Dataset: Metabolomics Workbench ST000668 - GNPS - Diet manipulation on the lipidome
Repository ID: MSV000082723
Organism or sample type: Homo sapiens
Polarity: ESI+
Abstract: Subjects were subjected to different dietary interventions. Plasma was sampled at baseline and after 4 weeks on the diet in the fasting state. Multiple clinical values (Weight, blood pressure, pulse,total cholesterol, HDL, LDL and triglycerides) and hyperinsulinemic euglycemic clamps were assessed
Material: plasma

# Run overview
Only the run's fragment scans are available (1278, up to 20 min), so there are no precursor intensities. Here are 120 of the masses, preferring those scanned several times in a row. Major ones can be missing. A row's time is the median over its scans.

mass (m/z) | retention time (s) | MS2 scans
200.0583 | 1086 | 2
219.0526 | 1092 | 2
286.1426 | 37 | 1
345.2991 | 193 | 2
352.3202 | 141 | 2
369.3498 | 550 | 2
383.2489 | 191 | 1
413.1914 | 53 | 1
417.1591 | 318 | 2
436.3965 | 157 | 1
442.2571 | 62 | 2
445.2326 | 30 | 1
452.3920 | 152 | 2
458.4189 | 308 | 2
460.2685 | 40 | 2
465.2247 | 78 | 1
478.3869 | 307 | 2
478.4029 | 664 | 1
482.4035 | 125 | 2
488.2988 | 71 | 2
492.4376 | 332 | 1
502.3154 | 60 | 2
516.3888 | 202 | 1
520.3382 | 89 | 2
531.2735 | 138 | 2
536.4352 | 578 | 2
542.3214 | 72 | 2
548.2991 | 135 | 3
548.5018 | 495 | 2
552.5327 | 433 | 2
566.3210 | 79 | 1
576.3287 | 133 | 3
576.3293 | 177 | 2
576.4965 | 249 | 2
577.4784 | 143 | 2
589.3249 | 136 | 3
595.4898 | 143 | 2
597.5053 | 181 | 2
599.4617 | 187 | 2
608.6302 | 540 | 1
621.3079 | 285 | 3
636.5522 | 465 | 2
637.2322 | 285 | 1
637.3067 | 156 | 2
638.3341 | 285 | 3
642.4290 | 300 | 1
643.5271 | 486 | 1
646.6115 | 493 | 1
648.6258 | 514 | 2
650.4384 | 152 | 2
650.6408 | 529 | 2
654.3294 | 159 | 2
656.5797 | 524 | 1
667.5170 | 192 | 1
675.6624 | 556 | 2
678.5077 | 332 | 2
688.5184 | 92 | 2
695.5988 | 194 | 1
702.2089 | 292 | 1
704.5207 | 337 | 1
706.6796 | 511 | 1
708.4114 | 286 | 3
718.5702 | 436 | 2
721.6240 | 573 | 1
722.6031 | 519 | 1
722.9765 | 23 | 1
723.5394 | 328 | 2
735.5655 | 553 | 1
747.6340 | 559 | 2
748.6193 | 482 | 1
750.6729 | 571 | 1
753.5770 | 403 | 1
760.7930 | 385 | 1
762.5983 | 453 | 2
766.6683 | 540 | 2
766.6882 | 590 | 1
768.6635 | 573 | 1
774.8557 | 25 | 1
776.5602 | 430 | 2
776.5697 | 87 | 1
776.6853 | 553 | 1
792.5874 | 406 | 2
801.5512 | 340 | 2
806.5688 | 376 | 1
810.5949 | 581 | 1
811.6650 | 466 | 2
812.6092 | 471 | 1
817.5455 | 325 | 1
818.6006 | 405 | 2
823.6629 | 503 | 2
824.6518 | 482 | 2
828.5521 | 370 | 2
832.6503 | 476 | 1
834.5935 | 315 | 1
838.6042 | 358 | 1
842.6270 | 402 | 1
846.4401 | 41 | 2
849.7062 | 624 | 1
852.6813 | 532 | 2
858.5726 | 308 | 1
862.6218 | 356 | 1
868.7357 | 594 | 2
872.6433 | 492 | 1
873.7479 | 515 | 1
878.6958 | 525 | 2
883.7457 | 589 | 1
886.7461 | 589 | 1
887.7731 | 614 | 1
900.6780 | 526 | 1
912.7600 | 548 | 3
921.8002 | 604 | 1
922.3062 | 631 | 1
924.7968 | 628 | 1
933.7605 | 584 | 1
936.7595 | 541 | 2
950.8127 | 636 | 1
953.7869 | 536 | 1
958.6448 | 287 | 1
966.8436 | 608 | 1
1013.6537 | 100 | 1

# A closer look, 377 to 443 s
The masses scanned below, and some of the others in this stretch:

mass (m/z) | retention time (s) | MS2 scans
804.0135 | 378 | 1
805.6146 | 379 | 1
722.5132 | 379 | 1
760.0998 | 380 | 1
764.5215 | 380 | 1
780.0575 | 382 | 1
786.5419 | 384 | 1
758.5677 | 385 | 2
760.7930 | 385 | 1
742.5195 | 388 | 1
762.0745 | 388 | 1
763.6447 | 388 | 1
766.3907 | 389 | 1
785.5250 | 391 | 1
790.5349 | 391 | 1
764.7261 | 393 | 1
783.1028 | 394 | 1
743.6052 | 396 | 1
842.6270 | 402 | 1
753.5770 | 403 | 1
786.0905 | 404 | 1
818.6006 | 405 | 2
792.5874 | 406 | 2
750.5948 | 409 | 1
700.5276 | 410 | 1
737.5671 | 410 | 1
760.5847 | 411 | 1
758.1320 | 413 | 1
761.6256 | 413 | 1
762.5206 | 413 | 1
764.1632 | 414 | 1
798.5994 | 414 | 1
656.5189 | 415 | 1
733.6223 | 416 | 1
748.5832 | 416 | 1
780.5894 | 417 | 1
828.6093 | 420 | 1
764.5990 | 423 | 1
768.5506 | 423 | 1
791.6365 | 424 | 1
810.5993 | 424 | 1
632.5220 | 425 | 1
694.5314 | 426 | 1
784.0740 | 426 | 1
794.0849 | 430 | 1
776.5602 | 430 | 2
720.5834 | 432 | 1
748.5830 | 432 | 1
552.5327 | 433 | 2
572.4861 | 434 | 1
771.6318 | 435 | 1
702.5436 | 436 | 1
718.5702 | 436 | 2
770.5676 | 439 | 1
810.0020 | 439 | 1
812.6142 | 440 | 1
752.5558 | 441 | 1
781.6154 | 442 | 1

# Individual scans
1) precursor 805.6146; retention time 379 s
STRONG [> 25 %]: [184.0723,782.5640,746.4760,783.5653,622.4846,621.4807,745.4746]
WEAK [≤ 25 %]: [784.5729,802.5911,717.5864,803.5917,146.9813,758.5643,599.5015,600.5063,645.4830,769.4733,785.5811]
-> Tentative composition C47H86N2O6P+. This scan alone may not settle the call.

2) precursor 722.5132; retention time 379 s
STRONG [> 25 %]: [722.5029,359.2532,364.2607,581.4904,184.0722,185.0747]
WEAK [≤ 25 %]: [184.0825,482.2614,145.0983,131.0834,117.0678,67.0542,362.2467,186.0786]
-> Tentative composition C41H73NO7P+. Confidence 0.87. Likely class: Glycerophospholipids. This scan alone may not settle the call.
Peaks:
722.5029 = precursor
581.4904 = C39H65O3+
184.0722 = C5H15NO4P+
67.0542 = C5H7+

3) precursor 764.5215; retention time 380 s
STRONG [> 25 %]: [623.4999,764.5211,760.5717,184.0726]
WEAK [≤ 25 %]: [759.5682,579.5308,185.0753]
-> Composition C43H75NO8P+; not identified further.

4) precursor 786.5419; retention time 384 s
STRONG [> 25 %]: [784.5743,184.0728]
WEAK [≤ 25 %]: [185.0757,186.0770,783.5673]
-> Tentative composition C46H77NO7P+.

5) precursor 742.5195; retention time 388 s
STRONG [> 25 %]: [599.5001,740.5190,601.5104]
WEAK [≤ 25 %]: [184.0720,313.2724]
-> Tentative composition C41H75NO8P+. What was isolated is the M+2 isotope of that ion. Confidence 0.77.

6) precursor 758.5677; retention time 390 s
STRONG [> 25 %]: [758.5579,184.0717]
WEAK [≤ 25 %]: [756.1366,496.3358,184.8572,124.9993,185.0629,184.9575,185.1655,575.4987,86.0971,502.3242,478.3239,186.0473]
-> [M+H]+ of PC 34:2, C42H80NO8P (rule-based lipid annotation).
Peaks:
575.4987 = C37H67O4+
502.3242 = C26H49NO6P+
496.3358 = C24H51NO7P+
184.0717 = C5H15NO4P+
124.9993 = C2H6O4P+
86.0971 = C5H12N+

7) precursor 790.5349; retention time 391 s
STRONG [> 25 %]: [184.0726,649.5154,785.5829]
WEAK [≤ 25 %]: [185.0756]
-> Tentative composition C45H77NO8P+.

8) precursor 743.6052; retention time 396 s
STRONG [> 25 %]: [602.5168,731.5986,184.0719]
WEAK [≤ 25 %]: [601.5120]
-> Probably SM 37:2;O2, C42H83N2O6P, as [M+H]+. Confidence 0.81.
Peaks:
184.0719 = C5H15NO4P+

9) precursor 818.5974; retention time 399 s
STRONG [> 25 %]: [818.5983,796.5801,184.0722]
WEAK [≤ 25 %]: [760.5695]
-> Tentative composition C48H85NO7P+. This scan alone may not settle the call.

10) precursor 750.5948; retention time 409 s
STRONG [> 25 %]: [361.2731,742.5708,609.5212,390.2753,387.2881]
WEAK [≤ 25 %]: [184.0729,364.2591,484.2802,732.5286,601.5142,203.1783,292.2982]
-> A weak lead: PE O-36:0;O, C41H84NO8P, [M+H]+. Confidence 0.59.
Peaks:
609.5212 = C34H74O6P+
601.5142 = C39H69O4+
387.2881 = C25H39O3+
364.2591 = C18H39NO4P+
361.2731 = C23H37O3+
184.0729 = C5H15NO4P+

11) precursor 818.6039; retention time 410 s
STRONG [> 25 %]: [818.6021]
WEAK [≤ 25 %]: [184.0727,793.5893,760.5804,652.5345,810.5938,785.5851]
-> Level 3: PC O-40:7 | C48H84NO7P | [M+H]+.
Peaks:
818.6021 = precursor
184.0727 = C5H15NO4P+

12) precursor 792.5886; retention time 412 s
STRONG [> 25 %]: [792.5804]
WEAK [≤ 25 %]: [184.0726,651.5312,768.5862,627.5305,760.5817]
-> Lipid: PC O-38:6 (C46H82NO7P, [M+H]+).
Peaks:
792.5804 = precursor
627.5305 = C41H71O4+
184.0726 = C5H15NO4P+

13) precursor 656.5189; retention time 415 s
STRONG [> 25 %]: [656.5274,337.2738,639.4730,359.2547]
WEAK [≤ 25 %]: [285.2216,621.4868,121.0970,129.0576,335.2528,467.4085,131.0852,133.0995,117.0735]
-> Tentative composition C41H70NO5+. Confidence 0.75.
Peaks:
656.5274 = precursor
621.4868 = C41H65O4+
467.4085 = C29H55O4+
359.2547 = C23H35O3+
337.2738 = C21H37O3+
285.2216 = C20H29O+
131.0852 = C10H11+

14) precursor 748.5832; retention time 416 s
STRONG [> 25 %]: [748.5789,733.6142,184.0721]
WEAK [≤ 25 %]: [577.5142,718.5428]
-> Level 3: PC 33:0 | C41H82NO8P | [M+H]+.
Peaks:
748.5789 = precursor
577.5142 = C37H69O4+
184.0721 = C5H15NO4P+

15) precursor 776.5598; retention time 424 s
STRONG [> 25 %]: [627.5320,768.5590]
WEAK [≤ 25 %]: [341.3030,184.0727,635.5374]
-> A weak lead: PE O-40:7, C45H78NO7P, [M+H]+. Confidence 0.69.
Peaks:
627.5320 = C41H71O4+
341.3030 = C21H41O3+
184.0727 = C5H15NO4P+

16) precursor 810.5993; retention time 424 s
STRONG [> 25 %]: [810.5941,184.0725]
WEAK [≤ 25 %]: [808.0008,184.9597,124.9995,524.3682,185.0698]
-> Fragments are those of a phosphatidylcholine. Mass fits PC 38:4, C46H84NO8P, as [M+H]+. Only the total of carbons and double bonds is known.
Peaks:
810.5941 = precursor
524.3682 = C26H55NO7P+
184.0725 = C5H15NO4P+
124.9995 = C2H6O4P+

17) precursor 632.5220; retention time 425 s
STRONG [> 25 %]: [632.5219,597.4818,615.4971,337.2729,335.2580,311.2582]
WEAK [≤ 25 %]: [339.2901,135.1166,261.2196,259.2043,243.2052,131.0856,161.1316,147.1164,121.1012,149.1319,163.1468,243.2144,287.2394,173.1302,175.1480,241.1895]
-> [M+NH4]+ of DG 36:5, C39H66O5 (rule-based lipid annotation).
Peaks:
632.5219 = precursor
615.4971 = C39H67O5+
597.4818 = C39H65O4+
339.2901 = C21H39O3+
337.2729 = C21H37O3+
335.2580 = C21H35O3+
311.2582 = C19H35O3+
261.2196 = C18H29O+
259.2043 = C18H27O+
175.1480 = C13H19+
163.1468 = C12H19+
161.1316 = C12H17+
149.1319 = C11H17+
147.1164 = C11H15+
135.1166 = C10H15+
131.0856 = C10H11+
121.1012 = C9H13+

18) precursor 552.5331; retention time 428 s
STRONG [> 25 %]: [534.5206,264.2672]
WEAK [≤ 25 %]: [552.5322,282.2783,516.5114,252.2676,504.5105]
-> ceramide; Cer 18:1;O2/17:0; C35H69NO3; [M+H]+.
Peaks:
552.5322 = precursor
534.5206 = C35H68NO2+
516.5114 = C35H66NO+
282.2783 = C18H36NO+
264.2672 = C18H34N+
252.2676 = C17H34N+

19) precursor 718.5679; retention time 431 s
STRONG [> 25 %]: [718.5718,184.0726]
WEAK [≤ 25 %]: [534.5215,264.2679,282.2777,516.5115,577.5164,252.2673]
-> ether phosphatidylcholine; PC O-32:1; C40H80NO7P; [M+H]+.
Peaks:
718.5718 = precursor
577.5164 = C37H69O4+
534.5215 = C35H68NO2+
516.5115 = C35H66NO+
282.2777 = C18H36NO+
264.2679 = C18H34N+
184.0726 = C5H15NO4P+

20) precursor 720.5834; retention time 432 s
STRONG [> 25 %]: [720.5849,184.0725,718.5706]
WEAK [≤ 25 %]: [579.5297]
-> Lipid: PC O-32:0 (C40H82NO7P, [M+H]+).
Peaks:
720.5849 = precursor
579.5297 = C37H71O4+
184.0725 = C5H15NO4P+

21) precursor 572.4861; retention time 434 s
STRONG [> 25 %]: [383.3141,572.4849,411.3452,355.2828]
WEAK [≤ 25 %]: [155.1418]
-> [M+NH4]+ of TG 30:0, C33H62O6 (rule-based lipid annotation). Only the total of carbons and double bonds is known.
Peaks:
572.4849 = precursor
411.3452 = C25H47O4+
383.3141 = C23H43O4+
355.2828 = C21H39O4+
155.1418 = C10H19O+

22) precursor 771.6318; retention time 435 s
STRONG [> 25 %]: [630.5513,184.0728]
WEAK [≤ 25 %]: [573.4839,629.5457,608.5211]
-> Level 3: SM 39:2;O2 | C44H87N2O6P | [M+H]+.
Peaks:
184.0728 = C5H15NO4P+

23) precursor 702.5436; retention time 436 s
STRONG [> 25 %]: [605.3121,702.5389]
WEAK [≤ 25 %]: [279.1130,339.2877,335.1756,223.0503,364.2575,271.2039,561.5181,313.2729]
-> Composition C39H77NO7P+; not identified further. Much of the strong signal is not assigned to this ion.

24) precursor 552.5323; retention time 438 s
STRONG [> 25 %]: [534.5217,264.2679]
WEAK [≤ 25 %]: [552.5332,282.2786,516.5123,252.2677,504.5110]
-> The fragments point to ceramide: Cer 18:1;O2/17:0, C35H69NO3, [M+H]+. Double-bond positions are not determined.
Peaks:
552.5332 = precursor
534.5217 = C35H68NO2+
516.5123 = C35H66NO+
282.2786 = C18H36NO+
264.2679 = C18H34N+
252.2677 = C17H34N+

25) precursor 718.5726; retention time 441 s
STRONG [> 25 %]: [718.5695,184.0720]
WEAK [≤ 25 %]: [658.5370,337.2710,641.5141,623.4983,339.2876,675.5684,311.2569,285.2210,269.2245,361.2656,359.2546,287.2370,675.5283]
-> Level 3: PC O-32:1 | C40H80NO7P | [M+H]+.
Peaks:
718.5695 = precursor
675.5684 = C39H80O6P+
623.4983 = C34H72O7P+
359.2546 = C23H35O3+
339.2876 = C21H39O3+
337.2710 = C21H37O3+
311.2569 = C19H35O3+
287.2370 = C20H31O+
285.2210 = C20H29O+
269.2245 = C20H29+
184.0720 = C5H15NO4P+

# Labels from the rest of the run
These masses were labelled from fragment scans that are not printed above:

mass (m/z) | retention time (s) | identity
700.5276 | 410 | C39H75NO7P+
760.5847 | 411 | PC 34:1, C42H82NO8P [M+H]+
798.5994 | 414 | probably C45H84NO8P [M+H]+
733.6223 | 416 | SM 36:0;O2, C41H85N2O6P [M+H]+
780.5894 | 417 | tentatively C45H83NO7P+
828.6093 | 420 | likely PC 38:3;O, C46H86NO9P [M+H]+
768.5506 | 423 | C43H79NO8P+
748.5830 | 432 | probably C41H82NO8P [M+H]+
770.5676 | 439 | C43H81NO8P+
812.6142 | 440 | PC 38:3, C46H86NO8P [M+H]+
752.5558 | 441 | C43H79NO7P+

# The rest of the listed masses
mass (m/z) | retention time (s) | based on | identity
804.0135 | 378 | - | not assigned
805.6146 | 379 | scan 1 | tentatively C47H86N2O6P+
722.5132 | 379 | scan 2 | tentatively C41H73NO7P+
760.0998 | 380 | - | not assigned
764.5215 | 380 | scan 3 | probably C43H75NO8P+
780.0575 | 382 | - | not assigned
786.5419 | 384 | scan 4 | tentatively C46H77NO7P+
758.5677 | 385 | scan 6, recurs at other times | PC 34:2, C42H80NO8P [M+H]+ (perhaps background, or a peak's tail)
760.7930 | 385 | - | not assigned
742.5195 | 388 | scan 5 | perhaps an isotope peak of C41H75NO8P+
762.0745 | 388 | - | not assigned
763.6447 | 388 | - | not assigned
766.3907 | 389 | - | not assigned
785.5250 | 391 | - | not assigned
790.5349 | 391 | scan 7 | tentatively C45H77NO8P+
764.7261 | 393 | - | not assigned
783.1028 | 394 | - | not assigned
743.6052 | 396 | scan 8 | likely SM 37:2;O2, C42H83N2O6P [M+H]+
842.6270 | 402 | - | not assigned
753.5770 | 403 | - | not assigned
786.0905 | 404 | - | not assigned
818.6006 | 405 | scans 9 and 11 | PC O-40:7, C48H84NO7P [M+H]+
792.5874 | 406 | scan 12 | PC O-38:6, C46H82NO7P [M+H]+
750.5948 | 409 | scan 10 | tentatively PE O-36:0;O, C41H84NO8P [M+H]+
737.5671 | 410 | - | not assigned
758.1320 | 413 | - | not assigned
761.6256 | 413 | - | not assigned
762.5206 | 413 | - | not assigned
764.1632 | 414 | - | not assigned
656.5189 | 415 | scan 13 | tentatively C41H70NO5+
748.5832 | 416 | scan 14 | PC 33:0, C41H82NO8P [M+H]+
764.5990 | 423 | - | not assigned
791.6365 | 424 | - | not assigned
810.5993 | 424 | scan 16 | PC 38:4, C46H84NO8P [M+H]+
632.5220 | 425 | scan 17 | DG 36:5, C39H66O5 [M+NH4]+
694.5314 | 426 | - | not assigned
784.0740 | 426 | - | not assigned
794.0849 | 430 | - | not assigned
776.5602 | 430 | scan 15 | tentatively PE O-40:7, C45H78NO7P [M+H]+
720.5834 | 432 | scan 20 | PC O-32:0, C40H82NO7P [M+H]+
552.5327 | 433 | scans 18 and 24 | Cer 18:1;O2/17:0, C35H69NO3 [M+H]+
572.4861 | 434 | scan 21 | TG 30:0, C33H62O6 [M+NH4]+
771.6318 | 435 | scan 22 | SM 39:2;O2, C44H87N2O6P [M+H]+
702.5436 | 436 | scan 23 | probably C39H77NO7P+ (the spectrum may be mixed)
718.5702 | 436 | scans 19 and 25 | PC O-32:1, C40H80NO7P [M+H]+
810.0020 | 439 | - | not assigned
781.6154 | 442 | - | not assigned